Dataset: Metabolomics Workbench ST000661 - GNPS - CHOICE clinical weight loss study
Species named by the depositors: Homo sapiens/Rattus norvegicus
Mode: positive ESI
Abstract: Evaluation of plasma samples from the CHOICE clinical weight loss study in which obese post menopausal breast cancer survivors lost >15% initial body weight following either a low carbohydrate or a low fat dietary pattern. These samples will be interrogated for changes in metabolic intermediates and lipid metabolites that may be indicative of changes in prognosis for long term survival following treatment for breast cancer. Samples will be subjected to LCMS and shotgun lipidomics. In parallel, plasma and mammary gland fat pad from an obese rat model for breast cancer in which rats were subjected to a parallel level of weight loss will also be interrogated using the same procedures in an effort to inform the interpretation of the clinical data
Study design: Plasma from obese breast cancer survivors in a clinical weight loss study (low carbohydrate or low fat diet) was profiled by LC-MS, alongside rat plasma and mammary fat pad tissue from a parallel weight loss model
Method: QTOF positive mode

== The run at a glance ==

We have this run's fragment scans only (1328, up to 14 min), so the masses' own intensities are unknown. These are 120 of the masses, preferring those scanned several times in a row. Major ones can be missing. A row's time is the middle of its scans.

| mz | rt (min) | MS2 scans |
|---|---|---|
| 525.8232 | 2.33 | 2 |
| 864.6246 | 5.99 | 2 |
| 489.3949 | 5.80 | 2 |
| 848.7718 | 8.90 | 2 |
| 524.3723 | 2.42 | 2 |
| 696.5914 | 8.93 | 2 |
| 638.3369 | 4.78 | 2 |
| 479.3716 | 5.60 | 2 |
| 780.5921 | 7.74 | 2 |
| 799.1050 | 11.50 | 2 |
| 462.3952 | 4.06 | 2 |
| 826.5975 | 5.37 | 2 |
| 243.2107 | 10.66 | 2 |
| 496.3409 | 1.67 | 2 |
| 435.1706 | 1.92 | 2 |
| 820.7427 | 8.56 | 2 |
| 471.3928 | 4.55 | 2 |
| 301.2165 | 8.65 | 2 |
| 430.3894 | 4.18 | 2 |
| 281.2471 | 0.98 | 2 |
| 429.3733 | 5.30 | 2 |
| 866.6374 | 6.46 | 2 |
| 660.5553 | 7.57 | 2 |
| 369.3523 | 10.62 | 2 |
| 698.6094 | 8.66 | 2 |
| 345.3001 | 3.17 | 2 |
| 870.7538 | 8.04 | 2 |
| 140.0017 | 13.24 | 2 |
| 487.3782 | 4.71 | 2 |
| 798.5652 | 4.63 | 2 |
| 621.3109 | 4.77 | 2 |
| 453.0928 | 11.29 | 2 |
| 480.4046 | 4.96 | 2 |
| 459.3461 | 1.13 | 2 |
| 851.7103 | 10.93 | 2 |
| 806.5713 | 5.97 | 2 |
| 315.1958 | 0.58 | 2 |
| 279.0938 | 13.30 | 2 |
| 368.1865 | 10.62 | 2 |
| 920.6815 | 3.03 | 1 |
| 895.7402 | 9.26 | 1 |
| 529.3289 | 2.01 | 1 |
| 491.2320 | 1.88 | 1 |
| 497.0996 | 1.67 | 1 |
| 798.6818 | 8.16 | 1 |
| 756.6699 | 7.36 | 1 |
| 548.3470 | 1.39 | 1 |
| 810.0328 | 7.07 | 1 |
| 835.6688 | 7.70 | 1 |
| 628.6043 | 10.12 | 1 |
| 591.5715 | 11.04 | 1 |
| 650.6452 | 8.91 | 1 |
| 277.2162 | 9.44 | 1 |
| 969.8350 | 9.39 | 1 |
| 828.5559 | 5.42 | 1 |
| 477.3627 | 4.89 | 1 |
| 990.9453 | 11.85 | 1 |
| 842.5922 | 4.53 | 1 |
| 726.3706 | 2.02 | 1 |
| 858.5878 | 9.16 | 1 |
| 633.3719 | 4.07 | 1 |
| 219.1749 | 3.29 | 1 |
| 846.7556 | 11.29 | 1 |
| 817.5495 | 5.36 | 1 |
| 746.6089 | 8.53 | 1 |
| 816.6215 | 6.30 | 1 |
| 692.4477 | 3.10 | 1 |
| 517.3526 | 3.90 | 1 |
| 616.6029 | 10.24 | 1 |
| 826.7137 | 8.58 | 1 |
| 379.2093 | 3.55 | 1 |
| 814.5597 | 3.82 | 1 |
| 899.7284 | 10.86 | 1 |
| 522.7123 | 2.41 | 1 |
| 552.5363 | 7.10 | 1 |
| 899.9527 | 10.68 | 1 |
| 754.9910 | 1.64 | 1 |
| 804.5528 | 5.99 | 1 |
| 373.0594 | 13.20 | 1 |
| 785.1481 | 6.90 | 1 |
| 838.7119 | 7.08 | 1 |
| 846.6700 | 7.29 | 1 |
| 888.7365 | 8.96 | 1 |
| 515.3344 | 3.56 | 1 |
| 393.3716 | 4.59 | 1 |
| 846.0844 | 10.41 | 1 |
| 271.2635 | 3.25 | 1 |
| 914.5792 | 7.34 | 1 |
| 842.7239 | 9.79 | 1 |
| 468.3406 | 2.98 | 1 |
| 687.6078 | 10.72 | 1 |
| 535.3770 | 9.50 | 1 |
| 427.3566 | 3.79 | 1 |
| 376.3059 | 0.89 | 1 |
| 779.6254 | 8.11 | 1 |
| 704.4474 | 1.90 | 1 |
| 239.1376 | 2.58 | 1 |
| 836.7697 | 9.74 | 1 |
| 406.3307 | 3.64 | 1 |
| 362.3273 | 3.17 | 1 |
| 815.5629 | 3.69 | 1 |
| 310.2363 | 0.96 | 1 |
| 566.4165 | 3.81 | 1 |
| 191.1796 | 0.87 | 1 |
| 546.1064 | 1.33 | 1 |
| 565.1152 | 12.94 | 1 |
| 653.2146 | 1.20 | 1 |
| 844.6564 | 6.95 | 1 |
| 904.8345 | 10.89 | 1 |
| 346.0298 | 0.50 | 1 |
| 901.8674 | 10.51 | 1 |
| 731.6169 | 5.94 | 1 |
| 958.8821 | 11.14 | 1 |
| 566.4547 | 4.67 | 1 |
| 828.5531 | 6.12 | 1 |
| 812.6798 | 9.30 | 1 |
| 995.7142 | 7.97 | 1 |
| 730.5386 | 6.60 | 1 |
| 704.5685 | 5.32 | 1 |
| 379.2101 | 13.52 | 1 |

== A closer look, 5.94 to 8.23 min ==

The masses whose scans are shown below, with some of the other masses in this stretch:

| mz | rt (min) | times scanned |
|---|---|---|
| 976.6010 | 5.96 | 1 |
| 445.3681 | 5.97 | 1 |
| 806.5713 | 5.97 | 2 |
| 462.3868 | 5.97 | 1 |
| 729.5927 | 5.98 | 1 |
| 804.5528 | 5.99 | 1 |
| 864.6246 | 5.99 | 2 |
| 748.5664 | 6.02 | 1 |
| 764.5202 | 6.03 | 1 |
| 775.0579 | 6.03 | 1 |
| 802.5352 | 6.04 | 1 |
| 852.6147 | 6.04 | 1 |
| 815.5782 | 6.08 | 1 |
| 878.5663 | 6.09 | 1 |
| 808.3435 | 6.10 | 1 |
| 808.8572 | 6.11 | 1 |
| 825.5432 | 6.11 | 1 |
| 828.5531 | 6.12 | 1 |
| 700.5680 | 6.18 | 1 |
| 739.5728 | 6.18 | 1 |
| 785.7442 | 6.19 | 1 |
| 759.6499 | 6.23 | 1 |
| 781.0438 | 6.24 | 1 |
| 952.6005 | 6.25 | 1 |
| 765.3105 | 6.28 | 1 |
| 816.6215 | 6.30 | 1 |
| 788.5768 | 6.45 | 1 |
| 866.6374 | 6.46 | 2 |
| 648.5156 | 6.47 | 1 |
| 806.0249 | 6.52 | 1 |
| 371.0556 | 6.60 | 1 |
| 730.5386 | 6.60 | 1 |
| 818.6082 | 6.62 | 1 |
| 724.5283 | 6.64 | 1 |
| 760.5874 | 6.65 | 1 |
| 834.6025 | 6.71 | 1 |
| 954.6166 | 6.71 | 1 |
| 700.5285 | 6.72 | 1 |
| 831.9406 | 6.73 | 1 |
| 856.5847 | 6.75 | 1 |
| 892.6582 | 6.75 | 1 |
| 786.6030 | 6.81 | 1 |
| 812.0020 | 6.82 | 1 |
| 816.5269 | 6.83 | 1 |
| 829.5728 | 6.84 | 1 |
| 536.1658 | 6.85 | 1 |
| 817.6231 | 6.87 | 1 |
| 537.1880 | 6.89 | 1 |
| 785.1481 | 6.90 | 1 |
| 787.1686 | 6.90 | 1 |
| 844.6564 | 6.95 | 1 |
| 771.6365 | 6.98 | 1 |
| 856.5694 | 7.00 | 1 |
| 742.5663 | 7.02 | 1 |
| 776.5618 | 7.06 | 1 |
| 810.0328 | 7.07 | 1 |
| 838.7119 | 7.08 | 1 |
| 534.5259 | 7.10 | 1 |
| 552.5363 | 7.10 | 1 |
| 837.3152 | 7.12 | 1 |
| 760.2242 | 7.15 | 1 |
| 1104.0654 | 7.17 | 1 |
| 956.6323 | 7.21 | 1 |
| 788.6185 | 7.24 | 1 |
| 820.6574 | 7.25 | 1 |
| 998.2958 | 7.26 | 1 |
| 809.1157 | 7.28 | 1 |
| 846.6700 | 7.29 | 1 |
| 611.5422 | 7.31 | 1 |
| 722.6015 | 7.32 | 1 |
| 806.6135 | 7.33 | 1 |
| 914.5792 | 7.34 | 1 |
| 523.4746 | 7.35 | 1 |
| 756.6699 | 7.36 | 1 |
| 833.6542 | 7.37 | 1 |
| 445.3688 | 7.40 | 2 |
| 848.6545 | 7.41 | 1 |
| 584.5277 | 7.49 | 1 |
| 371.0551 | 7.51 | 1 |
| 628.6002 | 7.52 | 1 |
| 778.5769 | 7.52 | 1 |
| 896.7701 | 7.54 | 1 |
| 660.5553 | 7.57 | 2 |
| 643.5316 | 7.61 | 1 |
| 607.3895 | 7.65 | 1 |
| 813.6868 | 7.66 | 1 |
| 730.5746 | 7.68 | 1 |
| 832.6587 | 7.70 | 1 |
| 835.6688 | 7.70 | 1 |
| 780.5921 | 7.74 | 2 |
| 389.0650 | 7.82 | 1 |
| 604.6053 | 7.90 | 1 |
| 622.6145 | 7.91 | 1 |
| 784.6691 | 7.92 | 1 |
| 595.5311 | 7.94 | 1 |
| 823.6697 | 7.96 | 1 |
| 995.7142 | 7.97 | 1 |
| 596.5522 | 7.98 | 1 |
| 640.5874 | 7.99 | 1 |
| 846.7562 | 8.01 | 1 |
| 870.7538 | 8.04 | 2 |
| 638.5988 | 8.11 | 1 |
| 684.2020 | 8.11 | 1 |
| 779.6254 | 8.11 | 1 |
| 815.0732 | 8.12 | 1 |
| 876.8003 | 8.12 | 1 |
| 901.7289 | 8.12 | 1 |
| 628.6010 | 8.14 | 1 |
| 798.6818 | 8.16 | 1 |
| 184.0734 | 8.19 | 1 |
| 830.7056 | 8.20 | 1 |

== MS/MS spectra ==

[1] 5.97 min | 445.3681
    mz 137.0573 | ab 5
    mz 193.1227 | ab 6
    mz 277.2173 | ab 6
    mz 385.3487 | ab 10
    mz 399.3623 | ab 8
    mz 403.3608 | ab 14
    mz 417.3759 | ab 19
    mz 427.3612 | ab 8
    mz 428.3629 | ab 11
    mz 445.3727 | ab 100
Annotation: Neutral losses: CH2O2 to 399.3623. Formula: undetermined. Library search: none.

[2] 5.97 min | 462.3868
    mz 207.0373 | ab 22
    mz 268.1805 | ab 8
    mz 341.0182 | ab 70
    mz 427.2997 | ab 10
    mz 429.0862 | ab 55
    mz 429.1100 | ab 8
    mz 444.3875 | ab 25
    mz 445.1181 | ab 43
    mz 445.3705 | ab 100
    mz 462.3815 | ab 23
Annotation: Reads as siloxane background ion.

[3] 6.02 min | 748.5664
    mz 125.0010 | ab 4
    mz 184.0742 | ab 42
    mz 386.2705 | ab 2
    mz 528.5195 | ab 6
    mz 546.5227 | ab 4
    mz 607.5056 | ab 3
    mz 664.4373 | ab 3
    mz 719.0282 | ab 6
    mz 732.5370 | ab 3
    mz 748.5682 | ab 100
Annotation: Likely the lipid LPC 36:5 (C44H80NO7P, [M+H-H2O]+). A better scan would help confirm this.
Peak assignments:
  184.0742 C5H15NO4P+
  386.2705 C24H36NO3+
  546.5227 C36H68NO2+
  732.5370 C43H75NO6P+
  748.5682 C44H79NO6P+ precursor

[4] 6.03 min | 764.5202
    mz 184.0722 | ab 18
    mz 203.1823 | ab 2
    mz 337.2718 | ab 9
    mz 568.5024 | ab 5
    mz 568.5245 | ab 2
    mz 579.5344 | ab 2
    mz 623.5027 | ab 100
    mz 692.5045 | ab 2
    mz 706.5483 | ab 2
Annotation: Composition C43H75NO8P+; not identified further.

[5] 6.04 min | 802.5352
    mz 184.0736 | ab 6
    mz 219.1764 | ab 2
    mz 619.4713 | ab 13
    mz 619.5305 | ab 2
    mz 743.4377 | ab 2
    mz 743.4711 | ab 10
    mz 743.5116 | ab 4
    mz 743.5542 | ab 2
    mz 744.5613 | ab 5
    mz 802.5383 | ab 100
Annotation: Ion formula probably C46H77NO8P+. A better scan would help confirm this.

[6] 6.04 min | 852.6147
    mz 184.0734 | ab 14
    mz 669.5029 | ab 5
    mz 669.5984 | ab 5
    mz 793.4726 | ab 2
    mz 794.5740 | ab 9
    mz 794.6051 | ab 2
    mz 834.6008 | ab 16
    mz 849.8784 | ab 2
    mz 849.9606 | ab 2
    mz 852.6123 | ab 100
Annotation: C48H87NO9P+; most likely C48H86NO9P as [M+H]+. No structure assigned. Likely class: Glycerophospholipids.
Peak assignments:
  184.0734 C5H15NO4P+
  794.5740 C45H81NO8P+
  794.6051 C46H85NO7P+
  834.6008 C48H85NO8P+
  852.6123 C48H87NO9P+ precursor

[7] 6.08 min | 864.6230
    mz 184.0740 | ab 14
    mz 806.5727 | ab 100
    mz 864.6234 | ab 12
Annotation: Ion formula probably C46H88NO13+. What was isolated is the M+2 isotope of that ion.

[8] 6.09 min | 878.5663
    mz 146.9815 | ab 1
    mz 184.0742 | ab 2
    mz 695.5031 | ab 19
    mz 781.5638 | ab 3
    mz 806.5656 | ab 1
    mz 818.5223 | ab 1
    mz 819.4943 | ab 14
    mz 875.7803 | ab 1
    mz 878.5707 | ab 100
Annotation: Ion formula probably C50H82NNaO8P+.
Peak assignments:
  819.4943 C47H73NaO8P+
  878.5707 C50H82NNaO8P+ precursor

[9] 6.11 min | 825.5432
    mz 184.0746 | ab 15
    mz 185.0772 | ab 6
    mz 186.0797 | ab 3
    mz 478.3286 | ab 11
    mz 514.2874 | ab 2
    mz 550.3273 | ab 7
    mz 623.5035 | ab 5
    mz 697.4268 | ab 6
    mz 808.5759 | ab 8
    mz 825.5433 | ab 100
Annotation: Ion formula probably C44H78N2O10P+. A better scan would help confirm this.
Peak assignments:
  184.0746 C5H15NO4P+
  478.3286 C24H49NO6P+
  697.4268 C41H62O7P+
  825.5433 C44H78N2O10P+ precursor

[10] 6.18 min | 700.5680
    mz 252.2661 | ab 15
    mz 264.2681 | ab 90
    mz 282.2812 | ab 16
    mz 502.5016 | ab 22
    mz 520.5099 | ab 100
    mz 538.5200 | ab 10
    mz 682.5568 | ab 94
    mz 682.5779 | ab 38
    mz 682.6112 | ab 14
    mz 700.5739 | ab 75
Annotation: Neutral losses: H2O to 682.5568. Formula candidates: C47H74NO3+ 0.85. If right, neutral C47H73NO3, [M+H]+. Under C47H74NO3+: fragment formulas: 682.5568 C47H72NO2+, 520.5099 C34H66NO2+, 502.5016 C34H64NO+, 264.2681 C18H34N+. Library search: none.

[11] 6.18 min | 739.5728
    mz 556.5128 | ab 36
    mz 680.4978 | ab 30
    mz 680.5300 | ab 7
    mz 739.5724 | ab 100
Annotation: C40H81N2NaO6P+; most likely C40H81N2O6P as [M+Na]+. No structure assigned. A better scan would help confirm this.
Peak assignments:
  680.4978 C37H72NNaO6P+
  739.5724 C40H81N2NaO6P+ precursor

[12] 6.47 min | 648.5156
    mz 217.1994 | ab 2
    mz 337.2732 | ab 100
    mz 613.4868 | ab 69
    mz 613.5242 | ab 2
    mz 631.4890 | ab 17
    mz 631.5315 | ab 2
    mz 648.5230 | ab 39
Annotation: Ion formula probably C39H70NO6+.
Peak assignments:
  337.2732 C21H37O3+
  613.4868 C39H65O5+
  648.5230 C39H70NO6+ precursor

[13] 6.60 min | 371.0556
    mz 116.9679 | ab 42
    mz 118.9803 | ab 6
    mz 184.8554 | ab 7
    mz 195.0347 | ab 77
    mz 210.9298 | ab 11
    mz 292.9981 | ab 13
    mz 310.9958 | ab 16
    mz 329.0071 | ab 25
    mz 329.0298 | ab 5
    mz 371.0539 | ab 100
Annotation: Reads as metal adduct ion.

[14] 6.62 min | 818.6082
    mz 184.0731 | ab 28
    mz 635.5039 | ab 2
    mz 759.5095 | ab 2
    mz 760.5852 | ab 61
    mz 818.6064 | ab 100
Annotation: Ion formula probably C48H85NO7P+. A better scan would help confirm this.

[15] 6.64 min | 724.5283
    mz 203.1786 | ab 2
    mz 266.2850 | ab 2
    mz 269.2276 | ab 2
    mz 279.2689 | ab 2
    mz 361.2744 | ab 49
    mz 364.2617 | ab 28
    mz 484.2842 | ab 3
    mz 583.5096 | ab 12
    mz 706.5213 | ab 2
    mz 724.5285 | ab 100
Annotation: A weak lead: PE O-36:5, C41H74NO7P, [M+H]+.
Peak assignments:
  266.2850 C18H36N+
  279.2689 C19H35O+
  361.2744 C23H37O3+
  484.2842 C25H43NO6P+
  583.5096 C39H67O3+
  724.5285 C41H75NO7P+ precursor

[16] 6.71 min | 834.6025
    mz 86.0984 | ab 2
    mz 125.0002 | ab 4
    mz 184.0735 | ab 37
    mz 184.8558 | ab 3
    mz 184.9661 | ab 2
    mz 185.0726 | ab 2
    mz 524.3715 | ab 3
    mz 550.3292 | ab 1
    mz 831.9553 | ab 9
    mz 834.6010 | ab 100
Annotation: Level 3: PC 40:6 | C48H84NO8P | [M+H]+.
Peak assignments:
  125.0002 C2H6O4P+
  184.0735 C5H15NO4P+
  834.6010 C48H85NO8P+ precursor

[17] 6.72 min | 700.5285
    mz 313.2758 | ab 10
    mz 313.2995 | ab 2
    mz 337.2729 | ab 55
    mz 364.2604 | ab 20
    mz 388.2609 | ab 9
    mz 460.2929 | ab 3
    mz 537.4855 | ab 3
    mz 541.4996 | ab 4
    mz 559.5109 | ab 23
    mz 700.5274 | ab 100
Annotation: A weak lead: PE O-34:3, C39H74NO7P, [M+H]+.
Peak assignments:
  313.2758 C19H37O3+
  337.2729 C21H37O3+
  364.2604 C18H39NO4P+
  388.2609 C20H39NO4P+
  537.4855 C34H65O4+
  541.4996 C37H65O2+
  559.5109 C37H67O3+
  700.5274 C39H75NO7P+ precursor

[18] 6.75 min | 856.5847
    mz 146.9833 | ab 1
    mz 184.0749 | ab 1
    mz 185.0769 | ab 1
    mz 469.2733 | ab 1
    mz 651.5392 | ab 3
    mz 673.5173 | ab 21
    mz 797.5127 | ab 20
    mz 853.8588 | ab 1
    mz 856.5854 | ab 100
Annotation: Comes out with scan 16, and the two masses fit one molecule, C48H84NO8P, as [M+H]+ there and [M+Na]+ here. So this ion is probably C48H84NNaO8P+.
Peak assignments:
  797.5127 C45H75NaO8P+
  856.5854 C48H84NNaO8P+ precursor

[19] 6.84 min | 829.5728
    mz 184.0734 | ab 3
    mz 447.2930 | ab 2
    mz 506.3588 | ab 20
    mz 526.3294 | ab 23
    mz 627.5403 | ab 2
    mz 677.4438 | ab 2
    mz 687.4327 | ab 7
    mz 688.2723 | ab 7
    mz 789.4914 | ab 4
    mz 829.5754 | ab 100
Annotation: Ion formula probably C47H83NaO8P+. This ion alone may not settle the call.

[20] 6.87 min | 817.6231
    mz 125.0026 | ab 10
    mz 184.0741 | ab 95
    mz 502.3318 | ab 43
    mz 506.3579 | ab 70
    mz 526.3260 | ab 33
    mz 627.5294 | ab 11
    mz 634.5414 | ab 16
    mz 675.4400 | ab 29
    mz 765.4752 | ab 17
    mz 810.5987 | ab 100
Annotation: Ion formula probably C48H86N2O6P+.
Peak assignments:
  184.0741 C5H15NO4P+
  502.3318 C26H49NO6P+
  506.3579 C26H53NO6P+

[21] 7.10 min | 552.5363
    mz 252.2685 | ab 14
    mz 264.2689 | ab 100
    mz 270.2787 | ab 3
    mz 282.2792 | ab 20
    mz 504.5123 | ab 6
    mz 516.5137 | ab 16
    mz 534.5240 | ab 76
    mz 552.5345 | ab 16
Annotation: [M+H]+ of Cer 18:1;O2/17:0, C35H69NO3 (rule-based lipid annotation). Double-bond positions are not determined.
Peak assignments:
  252.2685 C17H34N+
  264.2689 C18H34N+
  282.2792 C18H36NO+
  504.5123 C34H66NO+
  516.5137 C35H66NO+
  534.5240 C35H68NO2+
  552.5345 C35H70NO3+ precursor

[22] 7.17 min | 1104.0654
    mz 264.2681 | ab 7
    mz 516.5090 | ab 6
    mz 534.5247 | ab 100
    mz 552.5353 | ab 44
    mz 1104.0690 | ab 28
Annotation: Comes out with scan 21, and together they fit one molecule, C35H69NO3, as [M+H]+ there and [2M+H]+ here. That would make the ion C70H139N2O6+.

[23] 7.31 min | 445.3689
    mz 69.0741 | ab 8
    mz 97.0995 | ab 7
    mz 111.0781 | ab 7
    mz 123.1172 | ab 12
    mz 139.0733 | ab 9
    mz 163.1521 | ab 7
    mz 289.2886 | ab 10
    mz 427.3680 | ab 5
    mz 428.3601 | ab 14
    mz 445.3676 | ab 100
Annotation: Ion formula probably C29H49O3+.

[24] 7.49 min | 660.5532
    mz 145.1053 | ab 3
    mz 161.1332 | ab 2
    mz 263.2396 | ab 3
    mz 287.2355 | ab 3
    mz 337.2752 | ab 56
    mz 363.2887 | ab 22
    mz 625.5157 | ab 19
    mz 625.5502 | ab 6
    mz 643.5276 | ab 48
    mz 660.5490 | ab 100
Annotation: Neutral losses: NH3 to 643.5276, H2O + NH3 to 625.5157. Formula: undetermined. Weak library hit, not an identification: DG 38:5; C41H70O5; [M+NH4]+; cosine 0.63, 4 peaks.

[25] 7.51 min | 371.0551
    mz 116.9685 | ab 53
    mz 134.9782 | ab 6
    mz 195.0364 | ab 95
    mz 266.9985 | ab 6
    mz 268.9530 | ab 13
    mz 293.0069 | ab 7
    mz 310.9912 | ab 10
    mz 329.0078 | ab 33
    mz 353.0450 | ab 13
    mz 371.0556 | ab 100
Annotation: Reads as metal adduct ion.

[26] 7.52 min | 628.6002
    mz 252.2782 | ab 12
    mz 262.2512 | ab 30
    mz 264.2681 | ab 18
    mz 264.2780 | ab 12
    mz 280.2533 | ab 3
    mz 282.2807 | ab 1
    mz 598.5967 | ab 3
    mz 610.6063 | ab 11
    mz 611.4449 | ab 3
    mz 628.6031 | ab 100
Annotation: Fragments are those of a ceramide. Mass fits Cer 42:3;O2, C42H79NO3, as [M+H-H2O]+.
Peak assignments:
  264.2681 C18H34N+
  628.6031 C42H78NO2+ precursor

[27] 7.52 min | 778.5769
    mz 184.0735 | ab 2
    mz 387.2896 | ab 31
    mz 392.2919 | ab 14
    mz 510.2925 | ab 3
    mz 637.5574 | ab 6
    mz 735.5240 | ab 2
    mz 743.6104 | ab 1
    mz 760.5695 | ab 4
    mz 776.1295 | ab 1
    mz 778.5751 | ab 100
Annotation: Composition C45H81NO7P+; not identified further.
Peak assignments:
  184.0735 C5H15NO4P+
  387.2896 C25H39O3+
  392.2919 C20H43NO4P+
  637.5574 C43H73O3+
  778.5751 C45H81NO7P+ precursor

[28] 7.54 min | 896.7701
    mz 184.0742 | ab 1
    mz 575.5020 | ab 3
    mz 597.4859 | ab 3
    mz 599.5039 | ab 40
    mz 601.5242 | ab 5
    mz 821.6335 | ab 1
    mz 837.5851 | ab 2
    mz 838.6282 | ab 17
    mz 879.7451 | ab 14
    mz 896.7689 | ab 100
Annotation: Ion formula probably C55H103NNaO6+. This ion alone may not settle the call.
Peak assignments:
  597.4859 C37H66NaO4+
  879.7451 C55H100NaO6+
  896.7689 C55H103NNaO6+ precursor

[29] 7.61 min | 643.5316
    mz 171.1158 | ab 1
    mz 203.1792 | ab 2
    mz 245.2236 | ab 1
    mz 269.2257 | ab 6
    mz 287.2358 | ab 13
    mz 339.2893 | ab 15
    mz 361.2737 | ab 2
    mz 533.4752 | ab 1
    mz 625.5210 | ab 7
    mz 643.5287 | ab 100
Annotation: C41H71O5+; most likely C41H70O5 as [M+H]+. No structure assigned. Likely class: Glycerolipids.
Peak assignments:
  203.1792 C15H23+
  269.2257 C20H29+
  287.2358 C20H31O+
  339.2893 C21H39O3+
  361.2737 C23H37O3+
  533.4752 C38H61O+
  625.5210 C41H69O4+
  643.5287 C41H71O5+ precursor

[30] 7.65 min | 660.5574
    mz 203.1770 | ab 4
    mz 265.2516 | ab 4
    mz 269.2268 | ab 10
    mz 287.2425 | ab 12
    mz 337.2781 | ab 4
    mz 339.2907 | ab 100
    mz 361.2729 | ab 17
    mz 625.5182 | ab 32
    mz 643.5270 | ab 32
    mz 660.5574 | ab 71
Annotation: Appears at about the same time as scan 29, and together they fit one molecule, C41H70O5, as [M+H]+ there and [M+NH4]+ here. So this ion is probably C41H74NO5+.
Peak assignments:
  265.2516 C18H33O+
  269.2268 C20H29+
  339.2907 C21H39O3+
  361.2729 C23H37O3+
  625.5182 C41H69O4+
  643.5270 C41H71O5+
  660.5574 C41H74NO5+ precursor

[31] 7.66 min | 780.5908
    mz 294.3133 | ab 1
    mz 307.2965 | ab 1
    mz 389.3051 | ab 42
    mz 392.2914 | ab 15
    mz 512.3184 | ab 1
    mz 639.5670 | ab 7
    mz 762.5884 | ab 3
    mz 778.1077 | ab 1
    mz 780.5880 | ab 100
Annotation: A weak lead: PE O-40:5, C45H82NO7P, [M+H]+.
Peak assignments:
  389.3051 C25H41O3+
  392.2914 C20H43NO4P+
  780.5880 C45H83NO7P+ precursor

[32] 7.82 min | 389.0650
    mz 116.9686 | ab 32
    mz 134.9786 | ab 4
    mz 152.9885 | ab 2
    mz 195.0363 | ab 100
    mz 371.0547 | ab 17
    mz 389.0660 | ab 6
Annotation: The ion at 195.0363 would be the monomer if this is a proton-bound dimer. Neutral losses: H2O to 371.0547. Formula: undetermined. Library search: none.

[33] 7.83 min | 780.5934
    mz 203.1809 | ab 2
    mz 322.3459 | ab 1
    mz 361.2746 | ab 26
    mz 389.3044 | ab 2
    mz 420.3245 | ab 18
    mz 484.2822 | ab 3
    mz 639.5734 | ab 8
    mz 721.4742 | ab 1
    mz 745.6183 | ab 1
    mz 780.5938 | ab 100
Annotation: C45H83NO7P+; most likely C45H82NO7P as [M+H]+. No structure assigned. Likely class: Glycerophospholipids.
Peak assignments:
  203.1809 C15H23+
  322.3459 C22H44N+
  361.2746 C23H37O3+
  389.3044 C25H41O3+
  484.2822 C25H43NO6P+
  639.5734 C43H75O3+
  780.5938 C45H83NO7P+ precursor

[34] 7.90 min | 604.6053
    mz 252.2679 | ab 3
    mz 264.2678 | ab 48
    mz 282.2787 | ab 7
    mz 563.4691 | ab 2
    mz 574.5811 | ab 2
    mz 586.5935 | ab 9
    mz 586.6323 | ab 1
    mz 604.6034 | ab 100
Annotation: Composition C40H78NO2+; not identified further. Likely class: Sphingolipids.
Peak assignments:
  252.2679 C17H34N+
  264.2678 C18H34N+
  282.2787 C18H36NO+
  586.5935 C40H76NO+
  604.6034 C40H78NO2+ precursor

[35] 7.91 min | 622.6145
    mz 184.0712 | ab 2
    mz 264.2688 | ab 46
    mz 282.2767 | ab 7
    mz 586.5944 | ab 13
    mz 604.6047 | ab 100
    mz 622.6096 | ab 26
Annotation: C40H80NO3+; most likely C40H79NO3 as [M+H]+. No structure assigned.
Peak assignments:
  264.2688 C18H34N+
  586.5944 C40H76NO+
  604.6047 C40H78NO2+
  622.6096 C40H80NO3+ precursor

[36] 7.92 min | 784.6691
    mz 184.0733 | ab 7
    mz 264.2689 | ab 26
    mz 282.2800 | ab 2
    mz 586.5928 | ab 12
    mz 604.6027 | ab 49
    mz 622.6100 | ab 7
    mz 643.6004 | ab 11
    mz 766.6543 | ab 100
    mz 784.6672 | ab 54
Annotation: C46H90NO8+; most likely C46H89NO8 as [M+H]+. No structure assigned. Likely class: Sphingolipids.
Peak assignments:
  264.2689 C18H34N+
  586.5928 C40H76NO+
  604.6027 C40H78NO2+
  643.6004 C43H79O3+
  766.6543 C46H88NO7+
  784.6672 C46H90NO8+ precursor

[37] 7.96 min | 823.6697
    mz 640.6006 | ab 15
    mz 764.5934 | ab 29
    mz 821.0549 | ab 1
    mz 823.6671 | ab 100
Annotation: C46H93N2NaO6P+; most likely C46H93N2O6P as [M+Na]+. No structure assigned. Likely class: Sphingolipids.
Peak assignments:
  764.5934 C43H84NNaO6P+
  823.6671 C46H93N2NaO6P+ precursor

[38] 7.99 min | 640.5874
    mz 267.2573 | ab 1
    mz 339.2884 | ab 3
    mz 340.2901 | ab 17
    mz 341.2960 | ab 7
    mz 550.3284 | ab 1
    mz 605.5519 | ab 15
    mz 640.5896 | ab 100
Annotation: Composition C39H78NO5+; not identified further. A better scan would help confirm this.

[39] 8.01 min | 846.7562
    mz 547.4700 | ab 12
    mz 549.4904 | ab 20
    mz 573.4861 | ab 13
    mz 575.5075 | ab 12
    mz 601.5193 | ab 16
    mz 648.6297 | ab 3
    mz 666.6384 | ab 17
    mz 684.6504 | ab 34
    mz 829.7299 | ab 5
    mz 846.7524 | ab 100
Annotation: Composition C53H100NO6+; not identified further. Likely class: Glycerolipids.
Peak assignments:
  547.4700 C35H63O4+
  549.4904 C35H65O4+
  573.4861 C37H65O4+
  575.5075 C37H67O4+
  601.5193 C39H69O4+
  648.6297 C42H82NO3+
  666.6384 C42H84NO4+
  684.6504 C42H86NO5+
  829.7299 C53H97O6+
  846.7524 C53H100NO6+ precursor

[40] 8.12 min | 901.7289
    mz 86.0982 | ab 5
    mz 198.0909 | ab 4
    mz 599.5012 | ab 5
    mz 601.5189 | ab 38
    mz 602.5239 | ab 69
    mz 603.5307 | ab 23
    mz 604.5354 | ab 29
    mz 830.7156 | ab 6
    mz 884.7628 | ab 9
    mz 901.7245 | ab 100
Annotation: Ion formula probably C57H98NaO6+.
Peak assignments:
  603.5307 C37H72NaO4+
  901.7245 C57H98NaO6+ precursor

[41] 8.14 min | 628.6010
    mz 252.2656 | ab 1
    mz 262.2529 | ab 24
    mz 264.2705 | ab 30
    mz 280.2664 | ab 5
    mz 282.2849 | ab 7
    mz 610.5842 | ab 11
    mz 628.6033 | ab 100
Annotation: Cer 42:3;O2, C42H79NO3, [M+H-H2O]+; ceramide by its class-specific fragments. Sum composition; the individual chains are not resolved.
Peak assignments:
  262.2529 C18H32N+
  628.6033 C42H78NO2+ precursor

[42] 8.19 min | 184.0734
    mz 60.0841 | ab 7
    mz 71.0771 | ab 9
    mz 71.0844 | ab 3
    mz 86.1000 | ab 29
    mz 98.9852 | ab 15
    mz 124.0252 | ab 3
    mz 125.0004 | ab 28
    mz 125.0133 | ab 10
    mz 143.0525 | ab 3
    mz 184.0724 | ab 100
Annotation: Composition C5H15NO4P+; not identified further. A better scan would help confirm this.

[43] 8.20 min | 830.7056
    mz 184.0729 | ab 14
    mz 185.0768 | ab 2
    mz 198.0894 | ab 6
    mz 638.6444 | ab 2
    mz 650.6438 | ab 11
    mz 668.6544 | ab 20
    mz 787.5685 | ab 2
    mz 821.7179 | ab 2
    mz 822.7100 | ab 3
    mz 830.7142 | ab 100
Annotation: Lipid: PC O-40:1 (C48H96NO7P, [M+H]+). Only the total of carbons and double bonds is known.
Peak assignments:
  184.0729 C5H15NO4P+
  198.0894 C6H17NO4P+
  638.6444 C41H84NO3+
  650.6438 C42H84NO3+
  668.6544 C42H86NO4+

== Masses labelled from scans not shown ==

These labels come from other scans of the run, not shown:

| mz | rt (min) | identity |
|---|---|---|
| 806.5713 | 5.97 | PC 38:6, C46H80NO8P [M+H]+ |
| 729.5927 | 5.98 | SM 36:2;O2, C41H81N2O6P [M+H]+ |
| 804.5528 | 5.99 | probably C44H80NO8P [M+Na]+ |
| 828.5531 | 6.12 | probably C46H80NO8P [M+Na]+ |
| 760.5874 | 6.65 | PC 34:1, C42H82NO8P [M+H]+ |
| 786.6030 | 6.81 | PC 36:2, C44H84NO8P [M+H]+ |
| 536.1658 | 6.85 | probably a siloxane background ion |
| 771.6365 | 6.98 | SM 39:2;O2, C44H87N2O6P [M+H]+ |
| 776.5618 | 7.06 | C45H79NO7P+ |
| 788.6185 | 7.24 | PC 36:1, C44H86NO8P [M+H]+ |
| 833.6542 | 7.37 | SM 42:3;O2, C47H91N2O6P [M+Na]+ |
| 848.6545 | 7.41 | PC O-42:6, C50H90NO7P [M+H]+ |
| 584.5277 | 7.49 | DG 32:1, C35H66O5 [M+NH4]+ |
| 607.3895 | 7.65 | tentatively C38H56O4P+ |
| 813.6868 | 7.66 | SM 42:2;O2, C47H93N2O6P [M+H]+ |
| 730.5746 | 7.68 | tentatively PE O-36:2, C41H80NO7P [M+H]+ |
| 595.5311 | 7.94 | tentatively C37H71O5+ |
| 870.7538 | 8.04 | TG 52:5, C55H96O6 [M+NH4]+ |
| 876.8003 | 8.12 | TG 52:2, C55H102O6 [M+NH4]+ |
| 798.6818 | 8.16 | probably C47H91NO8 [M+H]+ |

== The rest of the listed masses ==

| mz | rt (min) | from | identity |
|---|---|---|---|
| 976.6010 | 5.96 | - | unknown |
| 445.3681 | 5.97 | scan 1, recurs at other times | unknown (perhaps background, or a peak's tail) |
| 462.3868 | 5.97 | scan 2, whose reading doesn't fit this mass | unknown |
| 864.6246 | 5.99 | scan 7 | perhaps an isotope peak of C46H88NO13+ |
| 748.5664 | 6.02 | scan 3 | likely LPC 36:5, C44H80NO7P [M+H-H2O]+ |
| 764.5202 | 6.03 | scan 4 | probably C43H75NO8P+ |
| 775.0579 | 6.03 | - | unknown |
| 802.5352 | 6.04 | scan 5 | tentatively C46H77NO8P+ |
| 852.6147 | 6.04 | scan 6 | probably C48H86NO9P [M+H]+ |
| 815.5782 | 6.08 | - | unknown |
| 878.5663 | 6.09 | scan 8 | tentatively C50H82NNaO8P+ |
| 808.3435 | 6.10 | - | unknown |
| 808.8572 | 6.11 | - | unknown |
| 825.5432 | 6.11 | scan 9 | tentatively C44H78N2O10P+ |
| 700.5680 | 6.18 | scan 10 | unknown |
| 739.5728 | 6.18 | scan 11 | probably C40H81N2O6P [M+Na]+ |
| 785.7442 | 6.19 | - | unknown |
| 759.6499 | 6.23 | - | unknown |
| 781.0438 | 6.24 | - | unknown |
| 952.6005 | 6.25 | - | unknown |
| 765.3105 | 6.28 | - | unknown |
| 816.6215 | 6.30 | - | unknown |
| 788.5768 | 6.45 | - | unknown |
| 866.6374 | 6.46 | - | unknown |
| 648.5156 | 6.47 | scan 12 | tentatively C39H70NO6+ |
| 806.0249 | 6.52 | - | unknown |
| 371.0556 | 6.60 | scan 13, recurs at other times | probably a metal adduct ion (perhaps background, or a peak's tail) |
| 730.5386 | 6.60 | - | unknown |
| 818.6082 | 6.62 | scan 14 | tentatively C48H85NO7P+ |
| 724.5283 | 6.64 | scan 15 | tentatively PE O-36:5, C41H74NO7P [M+H]+ |
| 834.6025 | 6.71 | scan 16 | PC 40:6, C48H84NO8P [M+H]+ |
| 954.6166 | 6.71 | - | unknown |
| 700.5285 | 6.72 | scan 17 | tentatively PE O-34:3, C39H74NO7P [M+H]+ |
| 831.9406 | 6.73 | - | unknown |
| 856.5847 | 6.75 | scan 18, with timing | probably [M+Na]+ of the molecule that gives 834.6025 (PC 40:6) |
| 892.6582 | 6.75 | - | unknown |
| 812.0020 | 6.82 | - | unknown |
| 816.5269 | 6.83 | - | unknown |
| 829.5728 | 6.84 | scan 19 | tentatively C47H83NaO8P+ |
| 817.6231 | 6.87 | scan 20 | tentatively C48H86N2O6P+ |
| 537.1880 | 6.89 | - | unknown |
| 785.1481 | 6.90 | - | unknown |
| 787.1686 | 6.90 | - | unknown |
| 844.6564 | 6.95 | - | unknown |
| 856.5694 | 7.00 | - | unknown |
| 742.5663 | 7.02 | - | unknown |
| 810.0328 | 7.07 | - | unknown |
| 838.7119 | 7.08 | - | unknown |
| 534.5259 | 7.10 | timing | probably [M+H-H2O]+ of the molecule that gives 552.5363 (Cer 18:1;O2/17:0) |
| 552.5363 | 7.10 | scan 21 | Cer 18:1;O2/17:0, C35H69NO3 [M+H]+ |
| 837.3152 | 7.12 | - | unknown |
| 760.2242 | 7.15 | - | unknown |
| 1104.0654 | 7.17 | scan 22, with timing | probably [2M+H]+ of the molecule that gives 552.5363 (Cer 18:1;O2/17:0) |
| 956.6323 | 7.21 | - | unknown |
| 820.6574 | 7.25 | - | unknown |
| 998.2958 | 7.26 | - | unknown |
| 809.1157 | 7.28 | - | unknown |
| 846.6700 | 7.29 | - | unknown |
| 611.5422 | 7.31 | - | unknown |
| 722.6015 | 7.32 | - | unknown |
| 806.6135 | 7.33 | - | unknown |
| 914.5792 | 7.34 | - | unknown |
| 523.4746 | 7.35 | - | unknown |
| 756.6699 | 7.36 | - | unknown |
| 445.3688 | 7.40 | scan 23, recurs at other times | tentatively C29H49O3+ (perhaps background, or a peak's tail) |
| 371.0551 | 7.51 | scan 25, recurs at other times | probably a metal adduct ion (perhaps background, or a peak's tail) |
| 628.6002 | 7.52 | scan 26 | Cer 42:3;O2, C42H79NO3 [M+H-H2O]+ |
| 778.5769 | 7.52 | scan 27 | C45H81NO7P+ |
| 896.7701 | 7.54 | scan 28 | tentatively C55H103NNaO6+ |
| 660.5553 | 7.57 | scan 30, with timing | probably [M+NH4]+ of the molecule that gives 643.5316 (C41H70O5) |
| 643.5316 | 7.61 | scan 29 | probably C41H70O5 [M+H]+ |
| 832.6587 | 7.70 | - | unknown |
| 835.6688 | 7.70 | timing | probably [M+Na]+ of the molecule that gives 813.6868 (SM 42:2;O2) |
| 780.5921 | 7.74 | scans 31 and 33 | tentatively PE O-40:5, C45H82NO7P [M+H]+ |
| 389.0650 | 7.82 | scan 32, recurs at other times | unknown (perhaps background, or a peak's tail) |
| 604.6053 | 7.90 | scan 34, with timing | probably [M+H-H2O]+ of the molecule that gives 622.6145 (C40H79NO3) |
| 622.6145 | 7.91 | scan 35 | probably C40H79NO3 [M+H]+ |
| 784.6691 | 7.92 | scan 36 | probably C46H89NO8 [M+H]+ |
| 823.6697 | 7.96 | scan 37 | probably C46H93N2O6P [M+Na]+ |
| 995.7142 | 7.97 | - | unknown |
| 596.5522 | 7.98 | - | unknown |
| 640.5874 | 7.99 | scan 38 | probably C39H78NO5+ |
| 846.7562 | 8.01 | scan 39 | C53H100NO6+ |
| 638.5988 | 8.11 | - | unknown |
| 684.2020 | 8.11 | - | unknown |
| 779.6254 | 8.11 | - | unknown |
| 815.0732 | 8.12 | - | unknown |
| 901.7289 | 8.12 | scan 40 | tentatively C57H98NaO6+ |
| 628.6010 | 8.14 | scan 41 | Cer 42:3;O2, C42H79NO3 [M+H-H2O]+ |
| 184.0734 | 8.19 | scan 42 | probably C5H15NO4P+ |
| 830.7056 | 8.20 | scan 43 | PC O-40:1, C48H96NO7P [M+H]+ |

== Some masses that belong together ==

- At 6.71 min, 2 masses probably come from one molecule, PC 40:6 (C48H84NO8P): 834.6025 [M+H]+ and 856.5847 [M+Na]+.
- At 7.10 min, 3 masses probably come from one molecule, Cer 18:1;O2/17:0 (C35H69NO3): 552.5363 [M+H]+, 534.5259 [M+H-H2O]+ and 1104.0654 [2M+H]+.
- At 7.61 min, 2 masses probably come from one molecule, C41H70O5: 643.5316 [M+H]+ and 660.5553 [M+NH4]+.
- At 7.66 min, 2 masses probably come from one molecule, SM 42:2;O2 (C47H93N2O6P): 813.6868 [M+H]+ and 835.6688 [M+Na]+.
- At 7.91 min, 2 masses probably come from one molecule, C40H79NO3: 622.6145 [M+H]+ and 604.6053 [M+H-H2O]+.